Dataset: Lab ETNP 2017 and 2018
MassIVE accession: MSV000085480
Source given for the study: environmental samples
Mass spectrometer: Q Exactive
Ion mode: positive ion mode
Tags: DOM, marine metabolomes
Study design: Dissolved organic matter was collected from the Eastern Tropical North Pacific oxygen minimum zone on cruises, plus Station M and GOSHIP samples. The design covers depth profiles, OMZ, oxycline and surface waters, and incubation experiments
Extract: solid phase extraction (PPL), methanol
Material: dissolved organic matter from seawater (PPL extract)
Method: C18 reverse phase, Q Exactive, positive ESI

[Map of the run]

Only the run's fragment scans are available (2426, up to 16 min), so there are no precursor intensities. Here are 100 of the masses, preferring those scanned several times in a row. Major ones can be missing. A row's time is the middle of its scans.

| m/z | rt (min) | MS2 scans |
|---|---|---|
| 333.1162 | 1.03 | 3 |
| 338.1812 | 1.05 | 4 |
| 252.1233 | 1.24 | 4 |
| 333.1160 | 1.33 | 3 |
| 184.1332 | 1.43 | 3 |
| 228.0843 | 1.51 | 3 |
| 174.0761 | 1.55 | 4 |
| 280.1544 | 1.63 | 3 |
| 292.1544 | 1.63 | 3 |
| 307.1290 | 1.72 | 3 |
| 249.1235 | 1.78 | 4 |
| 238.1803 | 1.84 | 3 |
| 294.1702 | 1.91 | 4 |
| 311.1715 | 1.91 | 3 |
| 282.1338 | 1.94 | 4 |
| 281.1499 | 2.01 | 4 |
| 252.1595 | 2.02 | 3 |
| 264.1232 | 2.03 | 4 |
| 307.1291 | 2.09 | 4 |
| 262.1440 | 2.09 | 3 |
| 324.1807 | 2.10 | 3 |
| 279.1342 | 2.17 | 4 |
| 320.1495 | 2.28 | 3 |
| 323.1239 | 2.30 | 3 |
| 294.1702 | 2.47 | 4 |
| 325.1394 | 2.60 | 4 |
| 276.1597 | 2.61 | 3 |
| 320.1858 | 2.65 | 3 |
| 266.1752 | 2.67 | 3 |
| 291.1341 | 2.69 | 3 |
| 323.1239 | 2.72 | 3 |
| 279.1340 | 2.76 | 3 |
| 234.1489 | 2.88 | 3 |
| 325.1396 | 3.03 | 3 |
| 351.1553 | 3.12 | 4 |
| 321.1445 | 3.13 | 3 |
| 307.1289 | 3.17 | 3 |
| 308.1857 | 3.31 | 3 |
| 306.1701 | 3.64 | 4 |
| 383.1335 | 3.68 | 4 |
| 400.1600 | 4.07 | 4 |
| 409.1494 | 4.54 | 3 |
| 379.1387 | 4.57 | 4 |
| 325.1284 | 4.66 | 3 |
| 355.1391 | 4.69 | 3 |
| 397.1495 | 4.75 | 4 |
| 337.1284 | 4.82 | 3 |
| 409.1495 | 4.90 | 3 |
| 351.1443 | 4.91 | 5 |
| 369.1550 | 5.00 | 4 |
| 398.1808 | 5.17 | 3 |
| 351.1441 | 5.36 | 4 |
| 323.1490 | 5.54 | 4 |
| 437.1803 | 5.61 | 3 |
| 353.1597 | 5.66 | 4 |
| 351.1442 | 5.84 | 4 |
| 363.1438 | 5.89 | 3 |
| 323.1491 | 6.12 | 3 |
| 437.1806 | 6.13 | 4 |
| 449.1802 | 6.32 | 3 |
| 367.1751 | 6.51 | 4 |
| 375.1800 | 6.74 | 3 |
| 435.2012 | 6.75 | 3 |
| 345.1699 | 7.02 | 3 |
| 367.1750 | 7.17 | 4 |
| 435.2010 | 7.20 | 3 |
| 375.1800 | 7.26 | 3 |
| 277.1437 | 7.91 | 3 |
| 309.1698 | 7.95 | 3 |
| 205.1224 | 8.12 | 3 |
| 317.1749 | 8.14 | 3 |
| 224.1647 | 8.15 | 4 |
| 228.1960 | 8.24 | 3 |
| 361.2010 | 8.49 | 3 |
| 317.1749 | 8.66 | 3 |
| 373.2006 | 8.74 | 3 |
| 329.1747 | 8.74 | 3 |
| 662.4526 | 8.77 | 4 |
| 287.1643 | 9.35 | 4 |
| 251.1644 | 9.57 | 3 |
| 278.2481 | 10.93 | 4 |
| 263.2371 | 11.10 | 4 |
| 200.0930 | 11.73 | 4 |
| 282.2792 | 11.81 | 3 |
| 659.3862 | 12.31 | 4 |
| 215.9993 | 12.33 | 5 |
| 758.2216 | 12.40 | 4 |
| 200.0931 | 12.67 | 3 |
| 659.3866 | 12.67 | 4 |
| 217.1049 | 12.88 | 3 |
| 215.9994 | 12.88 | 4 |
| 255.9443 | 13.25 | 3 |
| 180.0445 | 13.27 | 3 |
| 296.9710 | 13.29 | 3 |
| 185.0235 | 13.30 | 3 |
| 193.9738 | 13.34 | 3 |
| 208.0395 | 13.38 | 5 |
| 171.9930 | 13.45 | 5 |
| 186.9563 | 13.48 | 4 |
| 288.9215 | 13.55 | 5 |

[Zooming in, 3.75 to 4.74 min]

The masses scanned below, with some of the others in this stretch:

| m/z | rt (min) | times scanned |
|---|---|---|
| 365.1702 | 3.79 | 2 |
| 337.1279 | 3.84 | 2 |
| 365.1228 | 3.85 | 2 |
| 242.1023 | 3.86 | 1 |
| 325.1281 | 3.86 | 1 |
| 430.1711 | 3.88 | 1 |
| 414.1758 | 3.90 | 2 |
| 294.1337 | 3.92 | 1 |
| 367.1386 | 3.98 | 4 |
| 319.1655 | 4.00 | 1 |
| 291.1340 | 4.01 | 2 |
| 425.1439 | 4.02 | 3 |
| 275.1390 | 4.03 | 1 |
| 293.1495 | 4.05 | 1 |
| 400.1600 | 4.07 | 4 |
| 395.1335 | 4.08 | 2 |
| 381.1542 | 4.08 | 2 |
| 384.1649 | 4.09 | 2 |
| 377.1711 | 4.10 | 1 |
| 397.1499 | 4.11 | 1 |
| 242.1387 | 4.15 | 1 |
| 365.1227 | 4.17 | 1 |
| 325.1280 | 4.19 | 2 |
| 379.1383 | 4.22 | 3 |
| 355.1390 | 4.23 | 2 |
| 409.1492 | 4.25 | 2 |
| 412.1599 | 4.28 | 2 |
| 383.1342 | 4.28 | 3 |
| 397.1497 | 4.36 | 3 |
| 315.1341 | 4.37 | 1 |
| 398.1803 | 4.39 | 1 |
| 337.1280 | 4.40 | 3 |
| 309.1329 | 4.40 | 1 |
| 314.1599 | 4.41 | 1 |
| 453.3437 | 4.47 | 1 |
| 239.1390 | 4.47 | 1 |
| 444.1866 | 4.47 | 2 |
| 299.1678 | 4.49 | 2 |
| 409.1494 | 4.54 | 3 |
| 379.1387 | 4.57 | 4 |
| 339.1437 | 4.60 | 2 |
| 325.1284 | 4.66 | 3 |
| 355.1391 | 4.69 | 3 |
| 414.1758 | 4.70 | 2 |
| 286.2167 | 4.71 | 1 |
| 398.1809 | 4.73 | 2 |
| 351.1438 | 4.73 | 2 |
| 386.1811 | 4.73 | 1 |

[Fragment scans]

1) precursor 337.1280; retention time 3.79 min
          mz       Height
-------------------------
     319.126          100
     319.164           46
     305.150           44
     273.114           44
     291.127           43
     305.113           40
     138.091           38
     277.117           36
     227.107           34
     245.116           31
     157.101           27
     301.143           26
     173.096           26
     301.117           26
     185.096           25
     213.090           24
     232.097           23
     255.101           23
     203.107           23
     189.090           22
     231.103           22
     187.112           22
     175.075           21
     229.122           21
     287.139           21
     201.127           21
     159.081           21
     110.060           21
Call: Losses from the precursor: C6H10O5 to 175.075. Small ions: 157.101 C12H13+, 138.091 C8H12NO+, 110.060 C6H8NO+.

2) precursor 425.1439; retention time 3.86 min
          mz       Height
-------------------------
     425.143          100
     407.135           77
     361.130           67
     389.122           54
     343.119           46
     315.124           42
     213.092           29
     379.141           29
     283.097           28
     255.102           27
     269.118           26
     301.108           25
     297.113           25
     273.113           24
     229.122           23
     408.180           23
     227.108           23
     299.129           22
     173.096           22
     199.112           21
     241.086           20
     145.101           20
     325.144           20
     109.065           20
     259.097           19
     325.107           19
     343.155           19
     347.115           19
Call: Probably not a sample metabolite as such: calcium adduct ion, CaC15H31NO8S+. (p = 0.70)

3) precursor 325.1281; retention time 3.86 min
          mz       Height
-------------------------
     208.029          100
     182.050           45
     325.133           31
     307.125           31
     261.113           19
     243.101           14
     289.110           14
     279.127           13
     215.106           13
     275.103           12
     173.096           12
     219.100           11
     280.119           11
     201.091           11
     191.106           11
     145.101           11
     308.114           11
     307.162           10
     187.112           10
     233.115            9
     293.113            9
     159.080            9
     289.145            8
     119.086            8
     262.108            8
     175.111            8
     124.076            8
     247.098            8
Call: Peaks explained: 243.101 C15H15O3+, 215.106 C14H15O2+, 173.096 C12H13O+. Ion C16H21O7+, likely [M+H]+ of C16H20O7; structure open.

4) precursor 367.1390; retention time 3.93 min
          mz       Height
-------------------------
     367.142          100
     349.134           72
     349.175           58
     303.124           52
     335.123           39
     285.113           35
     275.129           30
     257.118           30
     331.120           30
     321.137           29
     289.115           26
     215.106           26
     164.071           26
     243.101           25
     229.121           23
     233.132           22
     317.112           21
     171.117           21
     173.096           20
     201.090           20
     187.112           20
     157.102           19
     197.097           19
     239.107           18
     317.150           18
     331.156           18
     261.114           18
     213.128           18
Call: Fragments: 285.113 C17H17O4+, 275.129 C16H19O4+, 257.118 C16H17O3+, 215.106 C14H15O2+. Ion C18H23O8+, likely [M+H]+ of C18H22O8; structure open.

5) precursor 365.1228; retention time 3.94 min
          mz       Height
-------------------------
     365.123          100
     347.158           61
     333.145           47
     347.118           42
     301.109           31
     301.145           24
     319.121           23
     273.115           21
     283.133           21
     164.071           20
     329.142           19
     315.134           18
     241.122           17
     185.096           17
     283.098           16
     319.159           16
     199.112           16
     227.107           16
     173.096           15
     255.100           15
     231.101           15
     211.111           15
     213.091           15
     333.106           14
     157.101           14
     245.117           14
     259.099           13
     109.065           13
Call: Best ion formula, uncertain: C18H21O8+. This scan alone may not settle the call.

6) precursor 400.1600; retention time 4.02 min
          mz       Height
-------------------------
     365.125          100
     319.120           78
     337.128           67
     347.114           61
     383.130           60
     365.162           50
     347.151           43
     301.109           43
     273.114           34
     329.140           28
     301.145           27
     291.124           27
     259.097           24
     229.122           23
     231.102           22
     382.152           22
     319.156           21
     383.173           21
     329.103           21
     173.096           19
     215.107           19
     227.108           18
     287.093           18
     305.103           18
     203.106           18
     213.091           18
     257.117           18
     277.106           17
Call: Ion C18H26NO9+, likely [M+NH4]+ of C18H22O9; structure open.

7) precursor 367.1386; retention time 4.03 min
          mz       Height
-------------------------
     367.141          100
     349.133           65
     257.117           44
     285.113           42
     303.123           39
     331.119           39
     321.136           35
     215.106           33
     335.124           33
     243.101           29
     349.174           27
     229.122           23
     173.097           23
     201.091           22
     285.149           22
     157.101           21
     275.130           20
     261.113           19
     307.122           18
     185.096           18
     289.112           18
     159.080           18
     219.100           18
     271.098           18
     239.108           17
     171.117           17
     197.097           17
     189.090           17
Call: Losses from the precursor: CH2O2 + H2O to 303.123. Fragments: 303.123 C17H19O5+, 285.113 C17H17O4+, 257.117 C16H17O3+, 243.101 C15H15O3+, 229.122 C15H17O2+, 215.106 C14H15O2+. Ion C18H23O8+, likely [M+H]+ of C18H22O8; structure open. (p = 0.92)

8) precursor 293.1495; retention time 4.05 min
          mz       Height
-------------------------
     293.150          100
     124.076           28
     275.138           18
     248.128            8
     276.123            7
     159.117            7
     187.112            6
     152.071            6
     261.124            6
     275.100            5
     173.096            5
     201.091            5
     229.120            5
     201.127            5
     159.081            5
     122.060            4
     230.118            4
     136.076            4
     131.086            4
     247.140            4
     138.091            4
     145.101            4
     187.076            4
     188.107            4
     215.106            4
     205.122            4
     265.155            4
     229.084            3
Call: Losses from the precursor: NH3 to 276.123, H2O to 275.138, CH4O to 261.124, CH3NO to 248.128. Peaks explained: 276.123 C15H18NO4+, 248.128 C14H18NO3+, 159.117 C12H15+, 124.076 C7H10NO+. Ion C15H21N2O4+, likely [M+H]+ of C15H20N2O4; structure open. (p = 0.85)

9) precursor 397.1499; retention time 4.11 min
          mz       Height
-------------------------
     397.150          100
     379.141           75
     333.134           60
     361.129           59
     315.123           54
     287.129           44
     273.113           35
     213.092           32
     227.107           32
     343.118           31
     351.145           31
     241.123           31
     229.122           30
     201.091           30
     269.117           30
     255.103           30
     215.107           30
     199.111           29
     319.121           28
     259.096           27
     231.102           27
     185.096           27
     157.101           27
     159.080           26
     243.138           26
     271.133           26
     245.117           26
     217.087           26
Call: Losses from the precursor: 2 H2O to 361.129, CH2O2 to 351.145, 3 H2O to 343.118, CH2O2 + H2O to 333.134. Peaks explained: 361.129 C19H21O7+, 333.134 C18H21O6+, 315.123 C18H19O5+, 287.129 C17H19O4+. Ion C19H25O9+, likely [M+H]+ of C19H24O9; structure open. (p = 0.98)

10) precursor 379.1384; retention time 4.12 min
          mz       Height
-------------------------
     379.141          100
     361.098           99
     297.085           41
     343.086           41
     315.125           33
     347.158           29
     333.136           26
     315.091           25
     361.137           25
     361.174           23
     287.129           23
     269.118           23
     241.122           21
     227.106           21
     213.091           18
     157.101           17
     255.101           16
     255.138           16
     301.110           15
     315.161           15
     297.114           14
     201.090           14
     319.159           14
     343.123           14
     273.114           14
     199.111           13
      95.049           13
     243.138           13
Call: Assigned ions: 269.118 C17H17O3+, 255.101 C16H15O3+, 241.122 C16H17O2+, 227.106 C15H15O2+, 213.091 C14H13O2+, 157.101 C12H13+. Best ion formula, uncertain: C19H23O8+.

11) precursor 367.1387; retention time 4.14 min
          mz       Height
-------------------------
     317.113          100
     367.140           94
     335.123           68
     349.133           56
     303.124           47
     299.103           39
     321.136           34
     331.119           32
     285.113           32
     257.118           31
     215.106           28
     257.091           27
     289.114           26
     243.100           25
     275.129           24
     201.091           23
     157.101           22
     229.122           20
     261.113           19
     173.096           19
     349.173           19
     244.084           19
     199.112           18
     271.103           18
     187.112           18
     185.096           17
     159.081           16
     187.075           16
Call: Losses from the precursor: CH2O2 + H2O to 303.124, C6H12O6 to 187.075. Fragment formulas: 303.124 C17H19O5+, 285.113 C17H17O4+, 257.118 C16H17O3+. Ion C18H23O8+, likely [M+H]+ of C18H22O8; structure open.

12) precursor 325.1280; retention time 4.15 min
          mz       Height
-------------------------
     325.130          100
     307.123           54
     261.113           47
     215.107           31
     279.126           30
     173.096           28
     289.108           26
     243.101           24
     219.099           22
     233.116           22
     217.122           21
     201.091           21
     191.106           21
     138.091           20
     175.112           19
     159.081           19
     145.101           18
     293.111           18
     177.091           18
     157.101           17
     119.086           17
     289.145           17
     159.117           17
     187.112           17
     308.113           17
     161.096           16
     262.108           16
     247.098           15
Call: Losses from the precursor: 2 H2O to 289.108, CH2O2 + H2O to 261.113. Assigned product ions: 289.108 C16H17O5+, 261.113 C15H17O4+, 215.107 C14H15O2+, 173.096 C12H13O+. Ion C16H21O7+, likely [M+H]+ of C16H20O7; structure open. (p = 0.83)

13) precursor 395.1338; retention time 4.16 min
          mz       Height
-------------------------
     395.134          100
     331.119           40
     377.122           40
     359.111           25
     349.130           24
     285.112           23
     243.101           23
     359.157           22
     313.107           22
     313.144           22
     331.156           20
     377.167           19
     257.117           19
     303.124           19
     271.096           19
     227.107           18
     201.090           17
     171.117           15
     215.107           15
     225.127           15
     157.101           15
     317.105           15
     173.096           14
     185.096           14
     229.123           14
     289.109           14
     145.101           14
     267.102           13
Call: Losses from the precursor: H2O to 377.122, CH2O2 + H2O to 331.119. Fragments: 377.122 C19H21O8+, 331.119 C18H19O6+. Ion C19H23O9+, likely [M+H]+ of C19H22O9; structure open. (p = 0.87)

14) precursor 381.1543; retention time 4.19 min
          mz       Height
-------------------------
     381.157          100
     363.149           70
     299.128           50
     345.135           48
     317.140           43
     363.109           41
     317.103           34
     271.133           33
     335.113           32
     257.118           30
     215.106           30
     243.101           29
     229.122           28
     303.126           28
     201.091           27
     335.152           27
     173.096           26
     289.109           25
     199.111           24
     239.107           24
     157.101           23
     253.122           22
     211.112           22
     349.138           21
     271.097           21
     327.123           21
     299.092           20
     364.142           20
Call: Losses from the precursor: C2H6O to 335.113, 3 H2O to 327.123, C6H12O6 to 201.091. Assigned product ions: 345.135 C19H21O6+, 299.128 C18H19O4+. Ion C19H25O8+, likely [M+H]+ of C19H24O8; structure open. (p = 0.95)

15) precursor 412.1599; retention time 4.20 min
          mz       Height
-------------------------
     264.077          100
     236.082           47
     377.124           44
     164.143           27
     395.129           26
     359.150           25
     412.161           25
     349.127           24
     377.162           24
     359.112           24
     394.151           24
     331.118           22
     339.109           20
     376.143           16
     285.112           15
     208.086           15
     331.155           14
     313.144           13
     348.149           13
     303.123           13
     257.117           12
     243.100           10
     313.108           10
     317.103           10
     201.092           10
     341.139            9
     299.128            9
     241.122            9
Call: Losses from the precursor: H2O + NH3 to 377.124. The ion is C19H26NO9+. This scan alone may not settle the call.

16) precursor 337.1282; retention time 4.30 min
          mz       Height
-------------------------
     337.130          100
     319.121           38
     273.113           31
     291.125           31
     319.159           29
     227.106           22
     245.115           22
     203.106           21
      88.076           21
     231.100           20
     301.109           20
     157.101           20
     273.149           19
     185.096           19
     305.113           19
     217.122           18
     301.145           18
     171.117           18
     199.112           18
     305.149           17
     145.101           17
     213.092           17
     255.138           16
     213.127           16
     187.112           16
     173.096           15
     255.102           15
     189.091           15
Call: Losses from the precursor: CH2O2 + H2O to 273.113. Assigned product ions: 273.113 C16H17O4+, 227.106 C15H15O2+, 203.106 C13H15O2+. Best ion formula, uncertain: C17H21O7+. (p = 0.67)

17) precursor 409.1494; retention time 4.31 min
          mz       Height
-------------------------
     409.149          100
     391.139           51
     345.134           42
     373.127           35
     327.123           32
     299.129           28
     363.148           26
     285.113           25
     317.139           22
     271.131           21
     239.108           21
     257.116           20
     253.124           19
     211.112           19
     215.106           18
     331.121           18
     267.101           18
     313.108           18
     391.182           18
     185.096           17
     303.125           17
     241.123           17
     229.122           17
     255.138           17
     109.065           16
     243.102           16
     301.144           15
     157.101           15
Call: Losses from the precursor: H2O to 391.139, CH2O2 + H2O to 345.134. Fragment formulas: 391.139 C20H23O8+, 345.134 C19H21O6+. Tentatively Eurycomanone, C=C1C(O)C2(O)OCC34C(CC5C(C)=CC(=O)C(O)C5(C)C23)OC(=O)C(O)C14O or a related isomer (C20H24O9, [M+H]+). (p = 0.57).
Chance of each structure for C20H24O9 [M+H]+:
  Eurycomanone, C=C1C(O)C2(O)OCC34C(CC5C(C)=CC(=O)C(O)C5(C)C23)OC(=O)C(O)C14O 19%
  CC1C(=O)OC2C(O)C34C5CC(C(C)(C)C)C36CC(=O)OC6OC4(C(=O)O5)C12O 9%
  CC1=CC(=O)C(O)C2(C)C1CC1OC(=O)C(O)C3(O)C(C)C4(O)C(=O)OCC13C42 7%
  other 65%

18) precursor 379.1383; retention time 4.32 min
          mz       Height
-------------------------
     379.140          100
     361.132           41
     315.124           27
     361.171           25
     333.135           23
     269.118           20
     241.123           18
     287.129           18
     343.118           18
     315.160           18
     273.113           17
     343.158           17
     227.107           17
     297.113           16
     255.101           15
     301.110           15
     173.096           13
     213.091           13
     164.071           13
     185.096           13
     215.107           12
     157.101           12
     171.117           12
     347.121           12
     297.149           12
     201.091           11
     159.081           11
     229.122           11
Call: Losses from the precursor: 2 H2O to 343.118. The ion is C19H23O8+. (p = 0.98)

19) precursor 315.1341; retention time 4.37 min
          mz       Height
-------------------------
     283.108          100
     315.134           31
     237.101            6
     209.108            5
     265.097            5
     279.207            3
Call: Assigned ions: 283.108 C16H15N2O3+, 265.097 C16H13N2O2+, 237.101 C15H13N2O+, 209.108 C14H13N2+. Ion C17H19N2O4+, likely [M+H]+ of C17H18N2O4; structure open. (p = 0.93)

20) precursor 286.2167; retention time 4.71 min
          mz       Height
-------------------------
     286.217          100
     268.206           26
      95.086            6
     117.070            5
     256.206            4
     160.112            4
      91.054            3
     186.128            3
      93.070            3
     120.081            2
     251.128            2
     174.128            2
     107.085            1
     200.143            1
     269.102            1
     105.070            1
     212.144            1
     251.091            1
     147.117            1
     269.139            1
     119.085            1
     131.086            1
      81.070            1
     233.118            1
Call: Assigned product ions: 268.206 C19H26N+, 95.086 C7H11+. The ion is C19H28NO+. (p = 1.00)

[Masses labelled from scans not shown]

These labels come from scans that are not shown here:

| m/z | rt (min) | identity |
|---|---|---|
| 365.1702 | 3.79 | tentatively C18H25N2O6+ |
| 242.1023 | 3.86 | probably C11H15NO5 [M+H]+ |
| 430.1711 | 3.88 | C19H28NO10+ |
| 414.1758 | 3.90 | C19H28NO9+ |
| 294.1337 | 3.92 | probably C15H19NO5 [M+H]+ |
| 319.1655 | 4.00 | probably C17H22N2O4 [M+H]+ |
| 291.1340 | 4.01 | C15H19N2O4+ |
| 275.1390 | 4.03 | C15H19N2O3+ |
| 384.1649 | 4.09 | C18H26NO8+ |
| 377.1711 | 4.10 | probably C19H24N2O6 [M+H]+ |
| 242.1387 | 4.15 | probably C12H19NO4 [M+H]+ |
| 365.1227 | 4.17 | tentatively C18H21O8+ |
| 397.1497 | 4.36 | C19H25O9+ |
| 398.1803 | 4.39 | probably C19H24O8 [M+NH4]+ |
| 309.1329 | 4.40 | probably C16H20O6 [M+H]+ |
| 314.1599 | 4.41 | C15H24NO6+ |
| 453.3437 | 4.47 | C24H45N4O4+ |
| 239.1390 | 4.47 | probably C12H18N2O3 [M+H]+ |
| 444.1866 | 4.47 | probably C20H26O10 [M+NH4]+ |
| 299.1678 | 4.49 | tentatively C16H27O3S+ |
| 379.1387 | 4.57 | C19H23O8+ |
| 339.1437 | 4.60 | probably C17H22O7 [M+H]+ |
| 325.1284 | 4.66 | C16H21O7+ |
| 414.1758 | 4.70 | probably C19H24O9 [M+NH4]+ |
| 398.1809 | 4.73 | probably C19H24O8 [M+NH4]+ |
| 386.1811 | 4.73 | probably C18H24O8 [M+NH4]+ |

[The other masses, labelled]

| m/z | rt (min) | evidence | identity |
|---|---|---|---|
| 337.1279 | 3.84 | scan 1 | unassigned |
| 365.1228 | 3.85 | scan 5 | tentatively C18H21O8+ |
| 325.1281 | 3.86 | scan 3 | probably C16H20O7 [M+H]+ |
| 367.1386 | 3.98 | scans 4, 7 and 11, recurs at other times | probably C18H22O8 [M+H]+ (perhaps background, or a peak's tail) |
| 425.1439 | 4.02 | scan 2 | probably a calcium adduct ion |
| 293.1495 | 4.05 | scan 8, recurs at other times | probably C15H20N2O4 [M+H]+ (perhaps background, or a peak's tail) |
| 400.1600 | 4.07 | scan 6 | probably C18H22O9 [M+NH4]+ |
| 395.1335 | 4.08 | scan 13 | probably C19H22O9 [M+H]+ |
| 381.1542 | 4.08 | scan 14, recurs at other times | probably C19H24O8 [M+H]+ (perhaps background, or a peak's tail) |
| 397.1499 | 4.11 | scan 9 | probably C19H24O9 [M+H]+ |
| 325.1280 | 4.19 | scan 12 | probably C16H20O7 [M+H]+ |
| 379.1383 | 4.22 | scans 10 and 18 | tentatively C19H23O8+ |
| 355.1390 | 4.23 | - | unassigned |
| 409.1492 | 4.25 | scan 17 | tentatively Eurycomanone or an isomer, C20H24O9 [M+H]+ |
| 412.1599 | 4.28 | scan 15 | probably C19H26NO9+ |
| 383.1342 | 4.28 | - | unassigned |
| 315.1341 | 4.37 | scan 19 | probably C17H18N2O4 [M+H]+ |
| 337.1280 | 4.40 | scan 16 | tentatively C17H21O7+ |
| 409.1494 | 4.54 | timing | probably [M+H-H2O]+ of the molecule that gives 444.1866 (C20H26O10) |
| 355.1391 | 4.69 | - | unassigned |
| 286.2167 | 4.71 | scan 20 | C19H28NO+ |
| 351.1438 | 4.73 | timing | probably [M+H-H2O]+ of the molecule that gives 386.1811 (C18H24O8) |

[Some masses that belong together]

- At 4.47 min, 2 masses probably come from one molecule, C20H26O10: 444.1866 [M+NH4]+ and 409.1494 [M+H-H2O]+.
- At 4.73 min, 2 masses probably come from one molecule, C18H24O8: 386.1811 [M+NH4]+ and 351.1438 [M+H-H2O]+.